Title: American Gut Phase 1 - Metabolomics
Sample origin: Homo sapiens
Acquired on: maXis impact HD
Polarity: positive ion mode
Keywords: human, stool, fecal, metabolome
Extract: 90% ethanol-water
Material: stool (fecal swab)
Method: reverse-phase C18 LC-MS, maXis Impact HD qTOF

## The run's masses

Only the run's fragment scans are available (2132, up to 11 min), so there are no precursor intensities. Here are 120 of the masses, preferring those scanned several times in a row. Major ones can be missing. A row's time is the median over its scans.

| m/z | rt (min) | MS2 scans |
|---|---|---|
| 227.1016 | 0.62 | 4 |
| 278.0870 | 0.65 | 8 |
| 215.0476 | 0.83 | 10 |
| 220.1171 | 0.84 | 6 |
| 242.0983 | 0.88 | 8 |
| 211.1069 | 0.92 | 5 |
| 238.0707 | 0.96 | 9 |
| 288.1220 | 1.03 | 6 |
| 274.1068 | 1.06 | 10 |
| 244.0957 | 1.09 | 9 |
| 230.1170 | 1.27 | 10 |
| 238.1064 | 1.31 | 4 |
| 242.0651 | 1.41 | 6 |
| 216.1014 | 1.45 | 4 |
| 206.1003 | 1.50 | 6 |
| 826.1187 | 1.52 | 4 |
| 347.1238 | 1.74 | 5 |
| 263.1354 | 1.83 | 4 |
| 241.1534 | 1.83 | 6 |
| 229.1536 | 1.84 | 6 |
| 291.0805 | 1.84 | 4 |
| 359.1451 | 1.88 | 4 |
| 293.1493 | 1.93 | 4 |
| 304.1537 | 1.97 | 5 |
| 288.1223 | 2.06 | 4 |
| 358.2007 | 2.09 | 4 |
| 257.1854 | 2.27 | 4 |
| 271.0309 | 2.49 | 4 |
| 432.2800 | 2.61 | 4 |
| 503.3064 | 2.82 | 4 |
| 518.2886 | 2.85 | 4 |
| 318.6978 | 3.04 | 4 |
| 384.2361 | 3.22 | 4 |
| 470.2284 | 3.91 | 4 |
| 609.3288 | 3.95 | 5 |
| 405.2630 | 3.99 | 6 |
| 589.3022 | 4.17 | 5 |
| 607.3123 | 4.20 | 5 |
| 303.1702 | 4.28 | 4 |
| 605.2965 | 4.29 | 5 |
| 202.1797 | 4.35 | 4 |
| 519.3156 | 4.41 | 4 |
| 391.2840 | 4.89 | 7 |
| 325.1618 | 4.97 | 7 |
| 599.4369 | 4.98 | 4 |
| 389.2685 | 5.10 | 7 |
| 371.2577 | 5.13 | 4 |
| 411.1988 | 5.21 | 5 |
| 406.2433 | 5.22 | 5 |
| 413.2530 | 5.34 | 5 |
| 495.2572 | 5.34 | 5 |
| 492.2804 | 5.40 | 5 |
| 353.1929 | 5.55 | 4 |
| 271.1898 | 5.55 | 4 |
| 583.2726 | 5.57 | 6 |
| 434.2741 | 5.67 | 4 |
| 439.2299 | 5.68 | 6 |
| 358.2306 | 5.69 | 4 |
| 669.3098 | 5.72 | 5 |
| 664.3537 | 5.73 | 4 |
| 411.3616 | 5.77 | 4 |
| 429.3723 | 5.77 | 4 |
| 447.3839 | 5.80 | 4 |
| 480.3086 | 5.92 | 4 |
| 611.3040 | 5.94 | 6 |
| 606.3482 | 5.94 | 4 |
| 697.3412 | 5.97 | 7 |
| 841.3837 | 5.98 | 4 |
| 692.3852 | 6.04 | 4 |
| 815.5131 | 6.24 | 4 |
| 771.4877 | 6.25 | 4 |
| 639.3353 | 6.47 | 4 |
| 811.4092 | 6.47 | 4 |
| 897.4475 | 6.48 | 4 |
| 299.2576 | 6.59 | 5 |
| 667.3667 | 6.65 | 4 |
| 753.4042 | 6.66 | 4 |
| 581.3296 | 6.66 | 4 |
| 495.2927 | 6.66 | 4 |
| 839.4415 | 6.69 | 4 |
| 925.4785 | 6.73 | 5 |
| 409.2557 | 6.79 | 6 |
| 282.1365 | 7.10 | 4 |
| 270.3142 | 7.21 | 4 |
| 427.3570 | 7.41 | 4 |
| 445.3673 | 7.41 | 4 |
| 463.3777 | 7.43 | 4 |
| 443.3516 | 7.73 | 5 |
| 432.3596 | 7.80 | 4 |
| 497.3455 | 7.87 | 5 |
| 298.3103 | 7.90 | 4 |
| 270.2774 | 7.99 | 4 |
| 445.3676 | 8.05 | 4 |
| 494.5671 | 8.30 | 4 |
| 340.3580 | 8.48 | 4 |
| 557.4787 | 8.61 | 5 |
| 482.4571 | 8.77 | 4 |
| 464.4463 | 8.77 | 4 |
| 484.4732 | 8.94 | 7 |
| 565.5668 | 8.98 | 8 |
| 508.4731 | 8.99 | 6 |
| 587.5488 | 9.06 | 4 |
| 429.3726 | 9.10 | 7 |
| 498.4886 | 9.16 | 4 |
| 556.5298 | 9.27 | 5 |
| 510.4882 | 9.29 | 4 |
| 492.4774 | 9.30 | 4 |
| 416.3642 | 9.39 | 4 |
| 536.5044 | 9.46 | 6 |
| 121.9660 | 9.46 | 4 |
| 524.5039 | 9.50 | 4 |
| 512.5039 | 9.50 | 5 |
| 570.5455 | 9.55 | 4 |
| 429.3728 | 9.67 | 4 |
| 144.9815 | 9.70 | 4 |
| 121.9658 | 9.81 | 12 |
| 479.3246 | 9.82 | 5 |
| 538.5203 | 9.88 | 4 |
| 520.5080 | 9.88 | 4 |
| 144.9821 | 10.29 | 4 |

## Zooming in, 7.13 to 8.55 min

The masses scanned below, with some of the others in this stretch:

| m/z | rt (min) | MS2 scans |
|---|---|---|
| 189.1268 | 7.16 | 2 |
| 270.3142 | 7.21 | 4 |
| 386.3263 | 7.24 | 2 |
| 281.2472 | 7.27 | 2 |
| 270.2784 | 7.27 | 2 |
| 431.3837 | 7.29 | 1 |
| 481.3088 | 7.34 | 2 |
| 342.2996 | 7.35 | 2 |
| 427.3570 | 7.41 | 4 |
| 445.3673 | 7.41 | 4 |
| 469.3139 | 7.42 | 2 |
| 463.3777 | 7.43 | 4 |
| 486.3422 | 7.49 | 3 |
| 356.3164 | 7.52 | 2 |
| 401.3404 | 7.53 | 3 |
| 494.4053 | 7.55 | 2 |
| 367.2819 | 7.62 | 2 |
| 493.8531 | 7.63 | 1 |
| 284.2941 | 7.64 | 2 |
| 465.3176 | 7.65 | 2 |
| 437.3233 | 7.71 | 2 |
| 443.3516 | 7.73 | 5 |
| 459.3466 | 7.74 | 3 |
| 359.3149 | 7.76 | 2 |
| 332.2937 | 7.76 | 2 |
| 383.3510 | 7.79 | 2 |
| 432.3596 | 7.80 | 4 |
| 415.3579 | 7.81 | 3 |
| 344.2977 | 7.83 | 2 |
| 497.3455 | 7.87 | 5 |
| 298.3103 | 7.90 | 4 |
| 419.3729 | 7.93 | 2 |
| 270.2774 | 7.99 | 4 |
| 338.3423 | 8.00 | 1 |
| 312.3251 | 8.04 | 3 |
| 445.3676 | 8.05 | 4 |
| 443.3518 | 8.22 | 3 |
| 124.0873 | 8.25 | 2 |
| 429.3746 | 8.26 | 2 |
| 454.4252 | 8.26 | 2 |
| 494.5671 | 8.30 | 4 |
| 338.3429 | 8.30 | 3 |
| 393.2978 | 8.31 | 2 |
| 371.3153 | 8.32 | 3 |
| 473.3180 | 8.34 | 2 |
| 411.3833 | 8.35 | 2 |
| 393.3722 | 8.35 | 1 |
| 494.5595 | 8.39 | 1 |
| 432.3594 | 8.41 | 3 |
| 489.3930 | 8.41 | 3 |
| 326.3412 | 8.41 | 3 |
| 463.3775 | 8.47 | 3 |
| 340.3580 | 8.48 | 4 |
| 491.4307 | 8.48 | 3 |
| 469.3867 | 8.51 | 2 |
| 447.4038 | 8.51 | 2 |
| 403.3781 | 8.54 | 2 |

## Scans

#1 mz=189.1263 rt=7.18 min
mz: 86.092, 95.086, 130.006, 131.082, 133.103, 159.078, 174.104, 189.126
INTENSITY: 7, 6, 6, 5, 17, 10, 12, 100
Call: Best ion formula, uncertain: C13H17O+. May be an in-source fragment.

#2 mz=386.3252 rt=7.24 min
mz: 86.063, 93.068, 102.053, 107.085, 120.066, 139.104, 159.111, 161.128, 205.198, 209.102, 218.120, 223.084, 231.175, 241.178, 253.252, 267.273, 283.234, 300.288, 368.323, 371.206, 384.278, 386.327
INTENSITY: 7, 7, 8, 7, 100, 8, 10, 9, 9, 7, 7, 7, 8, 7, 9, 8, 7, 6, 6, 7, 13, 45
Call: Composition C22H44NO4+; not identified further. Likely class: Carboxylic acids and derivatives.
Annotated peaks: 107.085: C8H11+ | 120.066: C4H10NO3+ | 241.178: C14H25O3+ | 253.252: C17H33O+ | 300.288: C18H38NO2+ (C4H6O2 lost) | 386.327: C22H44NO4+ (precursor)

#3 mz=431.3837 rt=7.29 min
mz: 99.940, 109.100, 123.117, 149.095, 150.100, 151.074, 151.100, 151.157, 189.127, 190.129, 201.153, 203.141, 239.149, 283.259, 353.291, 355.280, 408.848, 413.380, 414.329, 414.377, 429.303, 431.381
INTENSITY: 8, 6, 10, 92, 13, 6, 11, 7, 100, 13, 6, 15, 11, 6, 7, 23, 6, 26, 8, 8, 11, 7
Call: Small ions: 123.117 C9H15+, 109.100 C8H13+. Candidate ion formulas, none certain: C24H51N2O4+ 0.33.

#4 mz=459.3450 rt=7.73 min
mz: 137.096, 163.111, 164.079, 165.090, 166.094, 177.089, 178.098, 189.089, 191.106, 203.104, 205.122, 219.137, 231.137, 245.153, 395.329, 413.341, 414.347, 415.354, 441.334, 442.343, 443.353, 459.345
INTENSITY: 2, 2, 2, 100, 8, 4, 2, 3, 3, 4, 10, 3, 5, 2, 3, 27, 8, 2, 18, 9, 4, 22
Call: Composition C29H47O4+; not identified further.
Annotated peaks: 165.090: C10H13O2+ | 205.122: C13H17O2+ | 231.137: C15H19O2+ | 413.341: C28H45O2+ (CH2O2 lost) | 441.334: C29H45O3+ (H2O lost) | 459.345: C29H47O4+ (precursor)

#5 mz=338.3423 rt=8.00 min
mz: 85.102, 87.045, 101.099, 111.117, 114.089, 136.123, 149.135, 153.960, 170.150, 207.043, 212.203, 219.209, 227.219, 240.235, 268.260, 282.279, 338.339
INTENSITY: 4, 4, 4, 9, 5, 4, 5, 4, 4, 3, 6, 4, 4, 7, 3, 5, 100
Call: Best ion formula, uncertain: C22H44NO+. This scan alone may not settle the call.

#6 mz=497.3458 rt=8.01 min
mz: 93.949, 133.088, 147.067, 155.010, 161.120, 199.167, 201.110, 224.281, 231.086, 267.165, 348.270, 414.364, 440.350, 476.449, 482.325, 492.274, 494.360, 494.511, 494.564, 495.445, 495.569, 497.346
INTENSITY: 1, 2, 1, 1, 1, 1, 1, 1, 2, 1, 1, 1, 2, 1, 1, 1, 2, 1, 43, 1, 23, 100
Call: Best ion formula, uncertain: C28H49O7+. This scan alone may not settle the call.

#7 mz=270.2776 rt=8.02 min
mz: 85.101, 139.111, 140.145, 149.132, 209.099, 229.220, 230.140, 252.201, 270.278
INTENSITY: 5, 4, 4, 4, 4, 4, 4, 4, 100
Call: Best ion formula, uncertain: C17H36NO+. This scan alone may not settle the call.

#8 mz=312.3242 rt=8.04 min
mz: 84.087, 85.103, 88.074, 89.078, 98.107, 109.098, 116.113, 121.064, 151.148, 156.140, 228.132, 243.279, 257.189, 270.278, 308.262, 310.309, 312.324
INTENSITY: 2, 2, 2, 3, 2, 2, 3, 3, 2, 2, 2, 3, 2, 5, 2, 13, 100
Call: Composition C20H42NO+; not identified further. This scan alone may not settle the call.

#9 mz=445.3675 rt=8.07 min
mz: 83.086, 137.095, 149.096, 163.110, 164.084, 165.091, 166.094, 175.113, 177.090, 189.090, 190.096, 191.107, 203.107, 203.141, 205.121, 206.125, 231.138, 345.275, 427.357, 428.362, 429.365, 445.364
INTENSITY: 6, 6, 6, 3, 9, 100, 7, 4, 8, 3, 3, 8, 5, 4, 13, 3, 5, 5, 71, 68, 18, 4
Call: Ion C29H49O3+, likely [M+H]+ of C29H48O3; structure open.
Candidates for C29H48O3 [M+H]+, with the chance of each: Cc1c(C)c2c(c(C)c1O)CC(=O)C(C)(CCCC(C)CCCC(C)CCCC(C)C)O2, p=0.04 | Cc1c(C)c2c(c(C)c1O)CCC(C)(CCCC(C)CCCC(C)CCCC(C)C=O)O2 (in silico), p=0.03 | Cc1c(C)c2c(c(C)c1O)CCC(C)(CCCC(C)CCCC(C)CCCC1(C)CO1)O2 (in silico), p=0.03 | none of these, p=0.90
Annotated peaks: 83.086: C6H11+ | 137.095: C9H13O+ | 149.096: C10H13O+ | 165.091: C10H13O2+ | 177.090: C11H13O2+ | 191.107: C12H15O2+ | 205.121: C13H17O2+ | 231.138: C15H19O2+ | 427.357: C29H47O2+ (H2O lost) | 445.364: C29H49O3+ (precursor)

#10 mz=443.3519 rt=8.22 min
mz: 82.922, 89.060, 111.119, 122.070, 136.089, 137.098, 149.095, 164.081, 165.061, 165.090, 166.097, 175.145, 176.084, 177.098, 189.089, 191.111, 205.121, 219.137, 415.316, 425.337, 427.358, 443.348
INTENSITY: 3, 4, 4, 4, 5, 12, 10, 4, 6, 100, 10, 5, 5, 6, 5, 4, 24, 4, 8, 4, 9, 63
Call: Candidate ion formulas, none certain: C29H47O3+ 0.64. Assuming C29H47O3+: fragments: 205.121 C13H17O2+, 165.090 C10H13O2+.

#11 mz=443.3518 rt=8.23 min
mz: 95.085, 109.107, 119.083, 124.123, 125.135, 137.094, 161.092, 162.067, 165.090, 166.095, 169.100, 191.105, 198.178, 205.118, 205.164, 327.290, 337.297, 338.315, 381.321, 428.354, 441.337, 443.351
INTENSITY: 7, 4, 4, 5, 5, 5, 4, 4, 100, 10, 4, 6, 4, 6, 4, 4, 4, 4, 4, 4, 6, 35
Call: Best ion formula, uncertain: C29H47O3+.

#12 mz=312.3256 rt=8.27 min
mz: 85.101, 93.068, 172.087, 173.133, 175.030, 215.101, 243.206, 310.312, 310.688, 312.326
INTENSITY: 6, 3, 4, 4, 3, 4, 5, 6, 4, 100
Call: Best ion formula, uncertain: C20H42NO+. This scan alone may not settle the call.

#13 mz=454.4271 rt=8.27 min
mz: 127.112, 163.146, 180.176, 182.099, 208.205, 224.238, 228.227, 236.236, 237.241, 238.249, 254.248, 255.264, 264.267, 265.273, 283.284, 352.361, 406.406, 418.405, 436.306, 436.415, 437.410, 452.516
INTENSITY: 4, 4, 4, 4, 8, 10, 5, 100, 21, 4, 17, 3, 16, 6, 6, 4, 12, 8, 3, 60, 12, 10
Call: A weak lead: Cer 28:1;O2, C28H55NO3, [M+H]+.
Annotated peaks: 127.112: C8H15O+ | 208.205: C14H26N+ | 236.236: C16H30N+ | 254.248: C16H32NO+ | 264.267: C18H34N+ | 418.405: C28H52NO+ (2 H2O lost) | 436.415: C28H54NO2+ (H2O lost)

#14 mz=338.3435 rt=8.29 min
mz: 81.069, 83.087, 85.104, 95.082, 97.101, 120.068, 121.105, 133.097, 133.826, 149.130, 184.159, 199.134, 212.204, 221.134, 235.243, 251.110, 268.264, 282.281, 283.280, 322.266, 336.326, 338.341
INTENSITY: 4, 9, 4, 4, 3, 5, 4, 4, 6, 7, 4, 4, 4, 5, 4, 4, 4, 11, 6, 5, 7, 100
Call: Precursor loses C4H8 to 282.281. Small ions: 133.097 C5H13N2O2+, 97.101 C7H13+.

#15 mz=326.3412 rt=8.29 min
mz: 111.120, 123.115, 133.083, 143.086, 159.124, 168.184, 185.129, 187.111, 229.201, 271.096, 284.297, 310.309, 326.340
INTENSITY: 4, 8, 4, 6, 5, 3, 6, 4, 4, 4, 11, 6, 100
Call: Best ion formula, uncertain: C21H44NO+. This scan alone may not settle the call.

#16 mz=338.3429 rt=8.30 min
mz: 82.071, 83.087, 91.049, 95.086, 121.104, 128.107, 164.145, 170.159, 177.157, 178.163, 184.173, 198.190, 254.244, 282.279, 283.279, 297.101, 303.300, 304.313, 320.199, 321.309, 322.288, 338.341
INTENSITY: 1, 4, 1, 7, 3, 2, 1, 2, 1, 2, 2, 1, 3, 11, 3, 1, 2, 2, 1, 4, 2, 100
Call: Composition C22H44NO+; not identified further. This scan alone may not settle the call.

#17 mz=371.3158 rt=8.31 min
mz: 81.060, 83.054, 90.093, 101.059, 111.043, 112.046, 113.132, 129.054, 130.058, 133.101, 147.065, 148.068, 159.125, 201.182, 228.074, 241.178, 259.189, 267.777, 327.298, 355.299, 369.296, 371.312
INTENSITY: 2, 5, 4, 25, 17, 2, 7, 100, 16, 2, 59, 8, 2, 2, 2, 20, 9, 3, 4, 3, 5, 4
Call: Composition C22H43O4+; not identified further. This scan alone may not settle the call.
Annotated peaks: 101.059: C5H9O2+ | 111.043: C6H7O2+ | 113.132: C8H17+ | 129.054: C6H9O3+ | 147.065: C6H11O4+ | 259.189: C14H27O4+ | 371.312: C22H43O4+ (precursor)

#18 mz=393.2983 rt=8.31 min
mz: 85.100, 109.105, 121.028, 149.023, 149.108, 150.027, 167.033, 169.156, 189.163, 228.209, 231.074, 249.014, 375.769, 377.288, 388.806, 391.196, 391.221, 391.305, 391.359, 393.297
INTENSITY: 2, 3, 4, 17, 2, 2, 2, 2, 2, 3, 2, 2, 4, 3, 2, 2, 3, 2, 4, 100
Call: Best ion formula, uncertain: C24H41O4+. This scan alone may not settle the call.

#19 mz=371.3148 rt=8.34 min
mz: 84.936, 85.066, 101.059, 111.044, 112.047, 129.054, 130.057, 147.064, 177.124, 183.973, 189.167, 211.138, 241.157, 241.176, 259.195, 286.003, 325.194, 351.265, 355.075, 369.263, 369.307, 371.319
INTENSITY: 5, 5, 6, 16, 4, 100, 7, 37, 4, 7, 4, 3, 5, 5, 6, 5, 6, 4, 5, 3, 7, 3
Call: Composition C22H43O4+; not identified further. This scan alone may not settle the call.
Annotated peaks: 101.059: C5H9O2+ | 111.044: C6H7O2+ | 129.054: C6H9O3+ | 147.064: C6H11O4+ | 371.319: C22H43O4+ (precursor)

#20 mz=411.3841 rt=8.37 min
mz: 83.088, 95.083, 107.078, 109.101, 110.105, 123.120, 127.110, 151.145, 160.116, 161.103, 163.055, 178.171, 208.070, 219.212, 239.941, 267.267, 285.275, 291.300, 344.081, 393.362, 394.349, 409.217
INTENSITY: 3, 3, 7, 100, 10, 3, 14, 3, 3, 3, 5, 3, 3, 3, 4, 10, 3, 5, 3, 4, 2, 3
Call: Ion C26H51O3+, likely [M+H]+ of C26H50O3; structure open. This scan alone may not settle the call.
Candidates for C26H50O3 [M+H]+, with the chance of each: 4-(oxolan-2-yl)butan-2-yl octadecanoate, CCCCCCCCCCCCCCCCCC(=O)OC(C)CCC1CCCO1, p=0.13 | octyl (Z,12R)-12-hydroxyoctadec-9-enoate, CCCCCCCCOC(=O)CCCCCCCC=CCC(O)CCCCCC, p=0.03 | none of these, p=0.84
Annotated peaks: 109.101: C8H13+ | 267.267: C18H35O+

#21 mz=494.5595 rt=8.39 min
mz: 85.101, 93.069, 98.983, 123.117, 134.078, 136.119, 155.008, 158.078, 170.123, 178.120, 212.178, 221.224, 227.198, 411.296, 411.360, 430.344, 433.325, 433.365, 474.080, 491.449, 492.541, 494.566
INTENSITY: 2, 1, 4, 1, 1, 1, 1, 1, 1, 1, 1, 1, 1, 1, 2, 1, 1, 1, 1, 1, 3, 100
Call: Small ions: 123.117 C9H15+, 93.069 C7H9+, 85.101 C6H13+.

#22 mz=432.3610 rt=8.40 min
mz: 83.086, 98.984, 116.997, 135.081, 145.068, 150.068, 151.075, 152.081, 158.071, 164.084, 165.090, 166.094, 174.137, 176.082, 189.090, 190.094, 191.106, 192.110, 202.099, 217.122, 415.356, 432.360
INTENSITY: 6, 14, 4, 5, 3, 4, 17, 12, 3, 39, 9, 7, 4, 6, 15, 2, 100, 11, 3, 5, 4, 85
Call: Small ions: 152.081 C7H10N3O+, 83.086 C6H11+.

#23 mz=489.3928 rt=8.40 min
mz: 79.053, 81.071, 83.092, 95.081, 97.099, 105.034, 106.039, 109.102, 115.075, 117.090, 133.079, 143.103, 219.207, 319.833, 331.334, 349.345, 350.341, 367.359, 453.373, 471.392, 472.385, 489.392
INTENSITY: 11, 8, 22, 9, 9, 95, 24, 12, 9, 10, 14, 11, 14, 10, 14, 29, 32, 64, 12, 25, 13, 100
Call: Composition C31H53O4+; not identified further.

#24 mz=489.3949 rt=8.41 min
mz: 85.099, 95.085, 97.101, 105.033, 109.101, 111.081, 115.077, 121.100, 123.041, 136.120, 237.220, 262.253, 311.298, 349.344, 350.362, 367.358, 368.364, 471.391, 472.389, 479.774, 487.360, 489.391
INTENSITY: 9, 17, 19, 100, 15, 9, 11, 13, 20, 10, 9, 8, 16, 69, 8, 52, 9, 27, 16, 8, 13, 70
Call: Best ion formula, uncertain: C31H53O4+. This scan alone may not settle the call.
Annotated peaks: 95.085: C7H11+ | 97.101: C7H13+ | 105.033: C7H5O+ | 109.101: C8H13+ | 121.100: C9H13+ | 237.220: C16H29O+ | 349.344: C24H45O+ | 367.358: C24H47O2+ | 472.389: C31H52O3+• | 489.391: C31H53O4+ (precursor)

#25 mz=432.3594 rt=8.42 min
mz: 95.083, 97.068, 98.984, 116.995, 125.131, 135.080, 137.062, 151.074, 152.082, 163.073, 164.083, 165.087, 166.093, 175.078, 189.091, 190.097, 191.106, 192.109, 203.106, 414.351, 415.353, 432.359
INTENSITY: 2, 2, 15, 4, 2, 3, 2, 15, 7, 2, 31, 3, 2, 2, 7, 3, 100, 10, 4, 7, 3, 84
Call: Candidate ion formulas, none certain: C24H51NO3P+ 0.52; C26H46N3O2+ 0.08. Top candidate: [M+H]+ of C24H50NO3P.

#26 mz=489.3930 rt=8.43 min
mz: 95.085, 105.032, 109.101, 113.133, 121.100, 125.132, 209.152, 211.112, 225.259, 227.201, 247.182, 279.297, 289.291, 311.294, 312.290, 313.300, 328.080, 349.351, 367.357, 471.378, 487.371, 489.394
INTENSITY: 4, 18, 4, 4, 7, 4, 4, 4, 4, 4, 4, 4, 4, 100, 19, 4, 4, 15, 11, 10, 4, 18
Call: Best ion formula, uncertain: C31H53O4+.
Annotated peaks: 105.032: C7H5O+ | 109.101: C8H13+ | 113.133: C8H17+ | 125.132: C9H17+ | 209.152: C13H21O2+ | 211.112: C15H15O+ | 311.294: C20H39O2+ | 367.357: C24H47O2+ | 489.394: C31H53O4+ (precursor)

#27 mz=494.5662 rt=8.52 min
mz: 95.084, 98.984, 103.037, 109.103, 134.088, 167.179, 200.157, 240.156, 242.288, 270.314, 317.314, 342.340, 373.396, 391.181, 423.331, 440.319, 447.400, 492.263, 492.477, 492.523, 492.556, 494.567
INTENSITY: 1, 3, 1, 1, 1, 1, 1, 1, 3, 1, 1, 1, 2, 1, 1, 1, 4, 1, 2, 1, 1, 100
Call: Small ions: 167.179 C12H23+.

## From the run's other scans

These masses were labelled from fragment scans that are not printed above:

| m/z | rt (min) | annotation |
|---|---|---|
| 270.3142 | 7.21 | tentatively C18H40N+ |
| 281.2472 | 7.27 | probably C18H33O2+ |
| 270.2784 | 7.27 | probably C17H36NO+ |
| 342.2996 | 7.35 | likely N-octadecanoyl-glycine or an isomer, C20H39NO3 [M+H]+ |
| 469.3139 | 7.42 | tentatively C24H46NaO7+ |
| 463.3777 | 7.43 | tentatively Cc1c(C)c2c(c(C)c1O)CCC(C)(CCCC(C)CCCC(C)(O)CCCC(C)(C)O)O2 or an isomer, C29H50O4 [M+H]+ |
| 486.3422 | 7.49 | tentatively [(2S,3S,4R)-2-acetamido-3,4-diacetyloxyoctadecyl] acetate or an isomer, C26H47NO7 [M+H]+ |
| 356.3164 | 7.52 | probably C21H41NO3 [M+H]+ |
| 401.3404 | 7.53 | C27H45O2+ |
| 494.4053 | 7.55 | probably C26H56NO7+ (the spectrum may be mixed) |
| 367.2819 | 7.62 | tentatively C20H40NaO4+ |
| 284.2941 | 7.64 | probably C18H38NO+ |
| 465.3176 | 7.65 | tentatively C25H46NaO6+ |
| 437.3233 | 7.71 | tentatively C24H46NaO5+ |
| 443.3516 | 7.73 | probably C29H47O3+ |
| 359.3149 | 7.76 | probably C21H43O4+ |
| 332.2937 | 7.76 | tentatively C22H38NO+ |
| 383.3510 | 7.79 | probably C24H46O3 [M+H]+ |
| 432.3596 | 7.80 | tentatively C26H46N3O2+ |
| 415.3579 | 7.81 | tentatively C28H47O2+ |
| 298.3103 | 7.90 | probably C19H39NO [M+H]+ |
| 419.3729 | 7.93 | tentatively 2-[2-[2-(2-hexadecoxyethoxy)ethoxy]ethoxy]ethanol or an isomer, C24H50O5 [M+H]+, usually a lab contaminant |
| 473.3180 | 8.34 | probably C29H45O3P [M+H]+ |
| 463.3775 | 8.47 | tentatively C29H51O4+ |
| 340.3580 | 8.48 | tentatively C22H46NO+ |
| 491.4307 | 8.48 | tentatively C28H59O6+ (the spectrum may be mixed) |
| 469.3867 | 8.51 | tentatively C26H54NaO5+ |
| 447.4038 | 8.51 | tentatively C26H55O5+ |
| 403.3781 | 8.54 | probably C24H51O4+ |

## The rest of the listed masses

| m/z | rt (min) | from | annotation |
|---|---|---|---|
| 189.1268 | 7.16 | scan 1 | tentatively C13H17O+ |
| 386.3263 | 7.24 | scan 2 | C22H44NO4+ |
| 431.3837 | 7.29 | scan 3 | unknown |
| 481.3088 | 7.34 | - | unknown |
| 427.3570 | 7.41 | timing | probably [M+H-2H2O]+ of the molecule that gives 463.3777 (C29H50O4) |
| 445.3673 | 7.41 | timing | probably [M+H-H2O]+ of the molecule that gives 463.3777 (C29H50O4) |
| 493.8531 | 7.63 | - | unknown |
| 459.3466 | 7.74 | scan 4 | C29H47O4+ |
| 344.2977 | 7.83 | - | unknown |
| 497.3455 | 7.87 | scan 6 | tentatively C28H49O7+ |
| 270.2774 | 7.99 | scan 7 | tentatively C17H36NO+ |
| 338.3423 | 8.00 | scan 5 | tentatively C22H44NO+ |
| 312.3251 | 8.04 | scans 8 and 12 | probably C20H42NO+ |
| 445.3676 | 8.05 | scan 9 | probably C29H48O3 [M+H]+ |
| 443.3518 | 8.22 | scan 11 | tentatively C29H47O3+ |
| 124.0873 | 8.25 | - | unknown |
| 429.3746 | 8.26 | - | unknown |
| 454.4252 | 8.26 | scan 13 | tentatively Cer 28:1;O2, C28H55NO3 [M+H]+ |
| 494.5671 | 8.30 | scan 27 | unknown |
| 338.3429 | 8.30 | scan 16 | probably C22H44NO+ |
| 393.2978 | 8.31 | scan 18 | tentatively C24H41O4+ |
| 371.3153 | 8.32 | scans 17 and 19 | probably C22H43O4+ |
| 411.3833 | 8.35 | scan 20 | probably C26H50O3 [M+H]+ |
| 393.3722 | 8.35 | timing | probably [M+H-H2O]+ of the molecule that gives 411.3833 (C26H50O3) |
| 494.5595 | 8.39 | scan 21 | unknown |
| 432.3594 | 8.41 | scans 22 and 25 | unknown |
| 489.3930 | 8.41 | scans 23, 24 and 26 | probably C31H53O4+ |
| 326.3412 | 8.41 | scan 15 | tentatively C21H44NO+ |

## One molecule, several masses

- At 7.43 min, 3 masses probably come from one molecule, tentatively Cc1c(C)c2c(c(C)c1O)CCC(C)(CCCC(C)CCCC(C)(O)CCCC(C)(C)O)O2 or an isomer (C29H50O4): 463.3777 [M+H]+, 445.3673 [M+H-H2O]+ and 427.3570 [M+H-2H2O]+.
- At 8.35 min, 2 masses probably come from one molecule, C26H50O3: 411.3833 [M+H]+ and 393.3722 [M+H-H2O]+.